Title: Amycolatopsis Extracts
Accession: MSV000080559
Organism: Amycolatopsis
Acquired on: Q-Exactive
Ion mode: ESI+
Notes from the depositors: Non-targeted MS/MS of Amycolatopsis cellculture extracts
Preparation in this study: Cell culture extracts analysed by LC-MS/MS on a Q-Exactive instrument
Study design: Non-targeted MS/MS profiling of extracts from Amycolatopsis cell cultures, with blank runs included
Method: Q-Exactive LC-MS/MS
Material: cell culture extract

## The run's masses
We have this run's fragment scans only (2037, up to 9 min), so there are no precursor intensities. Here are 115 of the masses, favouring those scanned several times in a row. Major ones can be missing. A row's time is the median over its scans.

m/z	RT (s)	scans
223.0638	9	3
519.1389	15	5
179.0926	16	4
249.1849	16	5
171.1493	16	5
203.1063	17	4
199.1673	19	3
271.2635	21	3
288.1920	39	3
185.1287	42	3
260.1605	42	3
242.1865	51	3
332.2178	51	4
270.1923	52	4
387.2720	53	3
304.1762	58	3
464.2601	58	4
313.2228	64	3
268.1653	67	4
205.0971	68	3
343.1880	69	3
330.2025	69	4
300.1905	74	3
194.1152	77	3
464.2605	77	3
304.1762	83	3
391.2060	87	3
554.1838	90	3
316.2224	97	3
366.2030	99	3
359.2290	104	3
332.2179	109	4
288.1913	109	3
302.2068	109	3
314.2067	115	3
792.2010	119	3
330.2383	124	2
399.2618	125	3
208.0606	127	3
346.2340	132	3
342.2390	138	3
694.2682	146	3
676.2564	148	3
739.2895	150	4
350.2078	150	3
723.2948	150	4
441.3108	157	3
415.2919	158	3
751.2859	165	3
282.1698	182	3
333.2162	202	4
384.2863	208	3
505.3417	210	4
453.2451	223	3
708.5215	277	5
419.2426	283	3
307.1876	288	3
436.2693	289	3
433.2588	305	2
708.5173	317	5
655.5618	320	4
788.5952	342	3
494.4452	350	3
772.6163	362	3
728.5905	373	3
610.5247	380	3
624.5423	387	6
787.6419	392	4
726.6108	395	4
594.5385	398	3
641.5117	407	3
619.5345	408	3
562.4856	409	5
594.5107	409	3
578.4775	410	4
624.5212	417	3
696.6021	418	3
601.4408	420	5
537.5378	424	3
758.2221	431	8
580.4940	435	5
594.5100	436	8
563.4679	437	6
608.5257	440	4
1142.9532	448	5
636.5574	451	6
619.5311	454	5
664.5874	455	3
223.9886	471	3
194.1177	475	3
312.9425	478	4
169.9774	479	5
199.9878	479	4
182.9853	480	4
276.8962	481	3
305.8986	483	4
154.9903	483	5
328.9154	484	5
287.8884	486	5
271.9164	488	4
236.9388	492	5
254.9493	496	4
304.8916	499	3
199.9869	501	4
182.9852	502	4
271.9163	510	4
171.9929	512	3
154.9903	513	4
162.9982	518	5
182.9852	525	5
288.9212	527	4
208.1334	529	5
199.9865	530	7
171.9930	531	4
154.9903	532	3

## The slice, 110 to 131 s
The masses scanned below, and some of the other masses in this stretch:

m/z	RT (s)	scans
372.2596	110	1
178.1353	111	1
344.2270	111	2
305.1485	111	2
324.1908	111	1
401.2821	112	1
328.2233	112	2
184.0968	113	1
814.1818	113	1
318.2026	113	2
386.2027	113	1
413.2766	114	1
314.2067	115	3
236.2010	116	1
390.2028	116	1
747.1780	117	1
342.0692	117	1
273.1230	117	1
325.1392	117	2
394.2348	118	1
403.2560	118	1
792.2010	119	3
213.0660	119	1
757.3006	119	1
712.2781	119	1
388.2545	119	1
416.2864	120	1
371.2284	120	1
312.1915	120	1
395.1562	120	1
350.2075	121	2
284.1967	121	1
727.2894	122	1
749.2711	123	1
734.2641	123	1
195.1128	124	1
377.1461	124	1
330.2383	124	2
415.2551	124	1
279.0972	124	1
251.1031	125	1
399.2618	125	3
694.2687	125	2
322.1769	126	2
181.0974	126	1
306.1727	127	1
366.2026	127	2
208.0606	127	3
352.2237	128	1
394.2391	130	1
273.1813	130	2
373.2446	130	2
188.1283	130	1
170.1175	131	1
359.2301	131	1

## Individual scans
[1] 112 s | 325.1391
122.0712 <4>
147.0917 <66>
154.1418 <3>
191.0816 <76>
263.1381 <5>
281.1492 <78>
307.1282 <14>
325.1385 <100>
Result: C15H21N2O6+; most likely C15H20N2O6 as [M+H]+. No structure assigned.
Chance of each structure for C15H20N2O6 [M+H]+: 0.20 Quinoxalinedione + 2Methyl +, Cc1cc2[nH]c(=O)c(=O)n(CC(O)C(O)C(O)CO)c2cc1C | 0.16 Cc1cc2nc(C(=O)O)n(CC(O)C(O)C(O)CO)c2cc1C (in silico) | 0.64 none of these

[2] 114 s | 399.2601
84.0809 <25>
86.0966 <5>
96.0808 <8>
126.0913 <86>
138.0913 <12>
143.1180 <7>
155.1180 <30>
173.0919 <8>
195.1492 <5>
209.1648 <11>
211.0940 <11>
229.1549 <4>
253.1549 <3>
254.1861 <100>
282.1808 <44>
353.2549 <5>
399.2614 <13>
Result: C19H35N4O5+; most likely C19H34N4O5 as [M+H]+. No structure assigned.

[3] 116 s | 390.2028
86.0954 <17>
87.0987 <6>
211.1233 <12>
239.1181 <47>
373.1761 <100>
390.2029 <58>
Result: Ion formula probably C20H28N3O5+.

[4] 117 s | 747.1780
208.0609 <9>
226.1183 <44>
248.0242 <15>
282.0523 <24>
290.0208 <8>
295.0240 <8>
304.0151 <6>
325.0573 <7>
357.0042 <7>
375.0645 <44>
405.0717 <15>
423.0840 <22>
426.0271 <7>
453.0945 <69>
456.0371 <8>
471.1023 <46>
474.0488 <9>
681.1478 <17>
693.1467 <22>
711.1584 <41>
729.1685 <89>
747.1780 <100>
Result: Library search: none. Tentative formulas, best first: C38H32N2NaO13+, score 0.14. Precursor loses H2O to 729.1685, 2 H2O to 711.1584, 3 H2O to 693.1467.

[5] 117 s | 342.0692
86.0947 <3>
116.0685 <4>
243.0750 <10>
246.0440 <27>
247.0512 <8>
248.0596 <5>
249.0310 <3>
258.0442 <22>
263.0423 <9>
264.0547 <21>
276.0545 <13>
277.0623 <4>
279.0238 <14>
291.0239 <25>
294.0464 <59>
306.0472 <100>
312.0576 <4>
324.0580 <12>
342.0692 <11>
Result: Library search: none. Tentative formulas, best first: C11H20NO7S2+, score 0.12. Precursor loses H2O to 324.0580, 2 H2O to 306.0472.

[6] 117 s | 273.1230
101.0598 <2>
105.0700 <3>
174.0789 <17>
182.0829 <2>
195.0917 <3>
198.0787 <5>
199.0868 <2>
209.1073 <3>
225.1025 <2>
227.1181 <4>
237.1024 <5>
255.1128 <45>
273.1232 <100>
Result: Peaks explained: 255.1128 C15H15N2O2+, 237.1024 C15H13N2O+. C15H17N2O3+; most likely C15H16N2O3 as [M+H]+. No structure assigned.

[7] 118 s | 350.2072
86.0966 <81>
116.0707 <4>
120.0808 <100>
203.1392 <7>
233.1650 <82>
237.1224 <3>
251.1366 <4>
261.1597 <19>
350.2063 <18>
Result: [M+H]+ of C18H27N3O4; a weak lead is Phe-Ile-Ala, CCC(C)C(NC(=O)C(N)Cc1ccccc1)C(=O)NC(C)C(=O)O or something close to it. Likely class: Polypeptides.
Chance of each structure for C18H27N3O4 [M+H]+: 0.07 Phe-Ile-Ala, CCC(C)C(NC(=O)C(N)Cc1ccccc1)C(=O)NC(C)C(=O)O | 0.06 Leu-Phe-Ala, CC(C)CC(N)C(=O)NC(Cc1ccccc1)C(=O)NC(C)C(=O)O | 0.04 Ile-Phe-Ala, CCC(C)C(N)C(=O)NC(Cc1ccccc1)C(=O)NC(C)C(=O)O | 0.03 Phe-Ala-Ile, CCC(C)C(NC(=O)C(C)NC(=O)C(N)Cc1ccccc1)C(=O)O | 0.80 none of these

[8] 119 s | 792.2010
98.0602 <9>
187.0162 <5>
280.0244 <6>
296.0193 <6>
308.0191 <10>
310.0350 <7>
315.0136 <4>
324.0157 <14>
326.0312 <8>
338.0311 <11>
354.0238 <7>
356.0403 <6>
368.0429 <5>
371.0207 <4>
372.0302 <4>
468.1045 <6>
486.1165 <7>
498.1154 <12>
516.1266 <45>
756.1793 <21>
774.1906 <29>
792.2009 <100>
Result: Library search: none. No confident formula. Precursor loses H2O to 774.1906, 2 H2O to 756.1793. Small ions: 98.0602 C5H8NO+.

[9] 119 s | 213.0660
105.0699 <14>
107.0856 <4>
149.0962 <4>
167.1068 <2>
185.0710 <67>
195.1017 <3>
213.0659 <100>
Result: C12H9N2O2+; most likely C12H8N2O2 as [M+H]+. No structure assigned.

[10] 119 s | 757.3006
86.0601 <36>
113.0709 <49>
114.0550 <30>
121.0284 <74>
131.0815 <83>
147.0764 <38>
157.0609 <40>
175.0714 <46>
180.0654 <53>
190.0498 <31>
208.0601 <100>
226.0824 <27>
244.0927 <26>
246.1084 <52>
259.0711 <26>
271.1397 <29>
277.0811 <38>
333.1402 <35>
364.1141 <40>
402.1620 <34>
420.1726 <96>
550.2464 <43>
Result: C30H45N8O15+; most likely C30H44N8O15 as [M+H]+. No structure assigned. Likely class: Carboxylic acids and derivatives.

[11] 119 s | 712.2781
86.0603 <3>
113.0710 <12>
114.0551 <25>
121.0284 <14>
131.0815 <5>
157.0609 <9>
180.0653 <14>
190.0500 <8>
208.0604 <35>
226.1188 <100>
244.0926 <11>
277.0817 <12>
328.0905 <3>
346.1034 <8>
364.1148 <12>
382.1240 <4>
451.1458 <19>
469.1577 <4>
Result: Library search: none. Tentative formulas, best first: C28H46N3O18+, score 0.15. Small ions: 157.0609 C6H9N2O3+, 114.0551 C5H8NO2+, 113.0710 C5H9N2O+.

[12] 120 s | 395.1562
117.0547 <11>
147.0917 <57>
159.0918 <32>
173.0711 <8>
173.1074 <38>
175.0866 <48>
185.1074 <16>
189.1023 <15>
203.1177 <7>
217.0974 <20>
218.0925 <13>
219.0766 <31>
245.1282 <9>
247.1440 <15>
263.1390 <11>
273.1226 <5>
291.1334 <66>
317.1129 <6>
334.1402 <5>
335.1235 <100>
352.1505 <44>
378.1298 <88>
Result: Ion formula C17H23N4O7+; adduct and structure open.

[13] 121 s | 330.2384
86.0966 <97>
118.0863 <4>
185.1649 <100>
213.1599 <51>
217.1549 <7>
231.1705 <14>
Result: [M+H]+ of C16H31N3O4; a weak lead is Ile-Val-Val, CCC(C)C(N)C(=O)NC(C(=O)NC(C(=O)O)C(C)C)C(C)C or something close to it. Likely class: Polypeptides.
Chance of each structure for C16H31N3O4 [M+H]+: 0.22 Ile-Val-Val, CCC(C)C(N)C(=O)NC(C(=O)NC(C(=O)O)C(C)C)C(C)C | 0.19 Leu-Val-Val, CC(C)CC(N)C(=O)NC(C(=O)NC(C(=O)O)C(C)C)C(C)C | 0.03 Val-Leu-Val, CC(C)CC(NC(=O)C(N)C(C)C)C(=O)NC(C(=O)O)C(C)C | 0.56 none of these

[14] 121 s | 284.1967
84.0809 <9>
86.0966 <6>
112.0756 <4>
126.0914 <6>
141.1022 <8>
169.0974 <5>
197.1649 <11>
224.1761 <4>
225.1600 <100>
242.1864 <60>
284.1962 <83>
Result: C14H26N3O3+; most likely C14H25N3O3 as [M+H]+. No structure assigned.
Chance of each structure for C14H25N3O3 [M+H]+: 0.13 CC(=O)NCCCCC1NC(=O)C(CC(C)C)NC1=O (in silico) | 0.87 none of these

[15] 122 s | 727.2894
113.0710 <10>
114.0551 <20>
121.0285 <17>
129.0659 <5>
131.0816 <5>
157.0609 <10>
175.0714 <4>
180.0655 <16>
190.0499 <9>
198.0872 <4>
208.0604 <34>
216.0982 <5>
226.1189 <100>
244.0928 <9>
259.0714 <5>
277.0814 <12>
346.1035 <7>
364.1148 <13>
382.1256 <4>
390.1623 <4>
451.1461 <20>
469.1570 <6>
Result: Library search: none. Tentative formulas, best first: C28H47N4O18+, score 0.18. Small ions: 157.0609 C6H9N2O3+, 114.0551 C5H8NO2+, 113.0710 C5H9N2O+.

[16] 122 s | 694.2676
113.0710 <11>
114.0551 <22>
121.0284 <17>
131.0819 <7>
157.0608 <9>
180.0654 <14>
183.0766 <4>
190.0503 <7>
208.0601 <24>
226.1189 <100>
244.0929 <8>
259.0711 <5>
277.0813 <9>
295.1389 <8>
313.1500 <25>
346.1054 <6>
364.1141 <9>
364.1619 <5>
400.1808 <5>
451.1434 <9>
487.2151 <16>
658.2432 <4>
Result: C29H40N7O13+; most likely C29H39N7O13 as [M+H]+. No structure assigned. A better scan would help confirm this.

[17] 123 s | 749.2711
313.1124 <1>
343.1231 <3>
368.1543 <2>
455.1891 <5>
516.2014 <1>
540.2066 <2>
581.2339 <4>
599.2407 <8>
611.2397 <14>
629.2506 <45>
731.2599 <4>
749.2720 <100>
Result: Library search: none. Tentative formulas, best first: C42H41N2O11+, score 0.48.

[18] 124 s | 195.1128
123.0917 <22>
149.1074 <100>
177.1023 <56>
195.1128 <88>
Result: Ion formula C10H15N2O2+; adduct and structure open.

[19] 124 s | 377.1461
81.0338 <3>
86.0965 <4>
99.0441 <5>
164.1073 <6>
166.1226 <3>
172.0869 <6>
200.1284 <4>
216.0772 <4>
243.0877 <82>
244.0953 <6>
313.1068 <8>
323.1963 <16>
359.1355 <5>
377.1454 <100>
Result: Formula C17H20N4O6, ion [M+H]+. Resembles Riboflavin (Cc1cc2nc3c(=O)[nH]c(=O)nc-3n(CC(O)C(O)C(O)CO)c2cc1C) but not peak for peak; possibly an isomer.

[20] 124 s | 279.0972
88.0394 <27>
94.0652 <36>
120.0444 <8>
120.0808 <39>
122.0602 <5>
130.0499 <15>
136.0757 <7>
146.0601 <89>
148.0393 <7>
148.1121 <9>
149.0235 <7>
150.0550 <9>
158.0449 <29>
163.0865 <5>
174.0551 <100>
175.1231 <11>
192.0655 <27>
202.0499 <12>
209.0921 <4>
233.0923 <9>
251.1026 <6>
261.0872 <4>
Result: C13H15N2O5+; most likely C13H14N2O5 as [M+H]+. No structure assigned.
Chance of each structure for C13H14N2O5 [M+H]+: 0.11 CC(=O)C(=O)NC(CC(=O)c1ccccc1N)C(=O)O | 0.89 none of these

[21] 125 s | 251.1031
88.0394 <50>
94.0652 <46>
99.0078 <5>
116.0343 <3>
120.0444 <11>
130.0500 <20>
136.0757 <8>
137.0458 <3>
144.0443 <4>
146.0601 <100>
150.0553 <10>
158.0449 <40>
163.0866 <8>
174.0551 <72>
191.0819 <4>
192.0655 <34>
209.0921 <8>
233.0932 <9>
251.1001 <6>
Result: [M+H]+ of C12H14N2O4; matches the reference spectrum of CC(=O)NC(CC(=O)c1ccccc1N)C(=O)O.

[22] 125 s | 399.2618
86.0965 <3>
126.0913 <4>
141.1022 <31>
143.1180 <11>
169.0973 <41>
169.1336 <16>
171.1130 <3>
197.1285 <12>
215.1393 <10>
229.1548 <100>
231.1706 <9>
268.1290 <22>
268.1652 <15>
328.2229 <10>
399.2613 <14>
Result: Peaks explained: 229.1548 C11H21N2O3+, 169.0973 C8H13N2O2+, 141.1022 C7H13N2O+. C19H35N4O5+; most likely C19H34N4O5 as [M+H]+. No structure assigned.

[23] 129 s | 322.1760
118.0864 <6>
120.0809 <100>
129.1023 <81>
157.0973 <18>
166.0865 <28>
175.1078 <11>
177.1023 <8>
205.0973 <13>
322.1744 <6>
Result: Fragment formulas: 129.1023 C6H13N2O+, 120.0809 C8H10N+. C16H24N3O4+; most likely C16H23N3O4 as [M+H]+. No structure assigned.

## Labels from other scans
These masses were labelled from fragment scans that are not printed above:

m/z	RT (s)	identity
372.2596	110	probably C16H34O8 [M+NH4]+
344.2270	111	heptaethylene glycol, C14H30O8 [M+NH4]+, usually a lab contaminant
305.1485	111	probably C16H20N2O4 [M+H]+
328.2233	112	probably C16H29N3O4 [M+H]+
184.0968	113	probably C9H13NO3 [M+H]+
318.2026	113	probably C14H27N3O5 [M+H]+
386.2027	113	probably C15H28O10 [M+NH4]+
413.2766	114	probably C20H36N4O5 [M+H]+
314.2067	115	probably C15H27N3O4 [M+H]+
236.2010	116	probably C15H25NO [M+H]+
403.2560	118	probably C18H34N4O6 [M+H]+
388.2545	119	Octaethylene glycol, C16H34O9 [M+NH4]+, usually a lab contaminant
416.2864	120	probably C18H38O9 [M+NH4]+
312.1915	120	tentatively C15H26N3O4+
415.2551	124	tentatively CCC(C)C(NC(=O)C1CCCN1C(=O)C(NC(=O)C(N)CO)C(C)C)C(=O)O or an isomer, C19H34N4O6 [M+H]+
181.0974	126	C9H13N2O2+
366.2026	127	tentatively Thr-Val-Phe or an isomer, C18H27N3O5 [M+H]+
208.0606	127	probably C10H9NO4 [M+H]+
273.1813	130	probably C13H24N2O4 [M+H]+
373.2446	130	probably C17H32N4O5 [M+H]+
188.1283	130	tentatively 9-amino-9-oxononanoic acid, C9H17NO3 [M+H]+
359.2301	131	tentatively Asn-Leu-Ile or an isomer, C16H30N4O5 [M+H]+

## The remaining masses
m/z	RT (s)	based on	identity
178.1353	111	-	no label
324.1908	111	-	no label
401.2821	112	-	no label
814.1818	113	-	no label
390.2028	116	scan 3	tentatively C20H28N3O5+
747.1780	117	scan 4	no label
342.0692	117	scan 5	no label
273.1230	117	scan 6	probably C15H16N2O3 [M+H]+
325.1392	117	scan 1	probably C15H20N2O6 [M+H]+
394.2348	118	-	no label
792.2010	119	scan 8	no label
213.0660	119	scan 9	probably C12H8N2O2 [M+H]+
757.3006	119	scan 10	probably C30H44N8O15 [M+H]+
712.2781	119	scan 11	no label
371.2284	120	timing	probably [M+H]+ of the molecule that gives 388.2545 (Octaethylene glycol), usually a lab contaminant
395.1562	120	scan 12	C17H23N4O7+
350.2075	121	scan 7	tentatively Phe-Ile-Ala or an isomer, C18H27N3O4 [M+H]+
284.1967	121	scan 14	probably C14H25N3O3 [M+H]+
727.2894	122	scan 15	no label
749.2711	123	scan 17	no label
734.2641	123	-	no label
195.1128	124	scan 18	C10H15N2O2+
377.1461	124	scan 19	tentatively Riboflavin or an isomer, C17H20N4O6 [M+H]+
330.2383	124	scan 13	tentatively Ile-Val-Val or an isomer, C16H31N3O4 [M+H]+
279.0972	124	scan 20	probably C13H14N2O5 [M+H]+
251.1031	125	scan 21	putatively CC(=O)NC(CC(=O)c1ccccc1N)C(=O)O, C12H14N2O4 [M+H]+
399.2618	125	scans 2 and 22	probably C19H34N4O5 [M+H]+
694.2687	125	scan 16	probably C29H39N7O13 [M+H]+
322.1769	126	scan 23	probably C16H23N3O4 [M+H]+
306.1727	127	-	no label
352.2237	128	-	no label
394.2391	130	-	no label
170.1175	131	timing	probably [M+H-H2O]+ of the molecule that gives 188.1283 (tentatively 9-amino-9-oxononanoic acid)

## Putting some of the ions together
- At 119 s, 2 masses probably come from one molecule, Octaethylene glycol (C16H34O9), usually a lab contaminant: 388.2545 [M+NH4]+ and 371.2284 [M+H]+.
- At 130 s, 2 masses probably come from one molecule, tentatively 9-amino-9-oxononanoic acid (C9H17NO3): 188.1283 [M+H]+ and 170.1175 [M+H-H2O]+.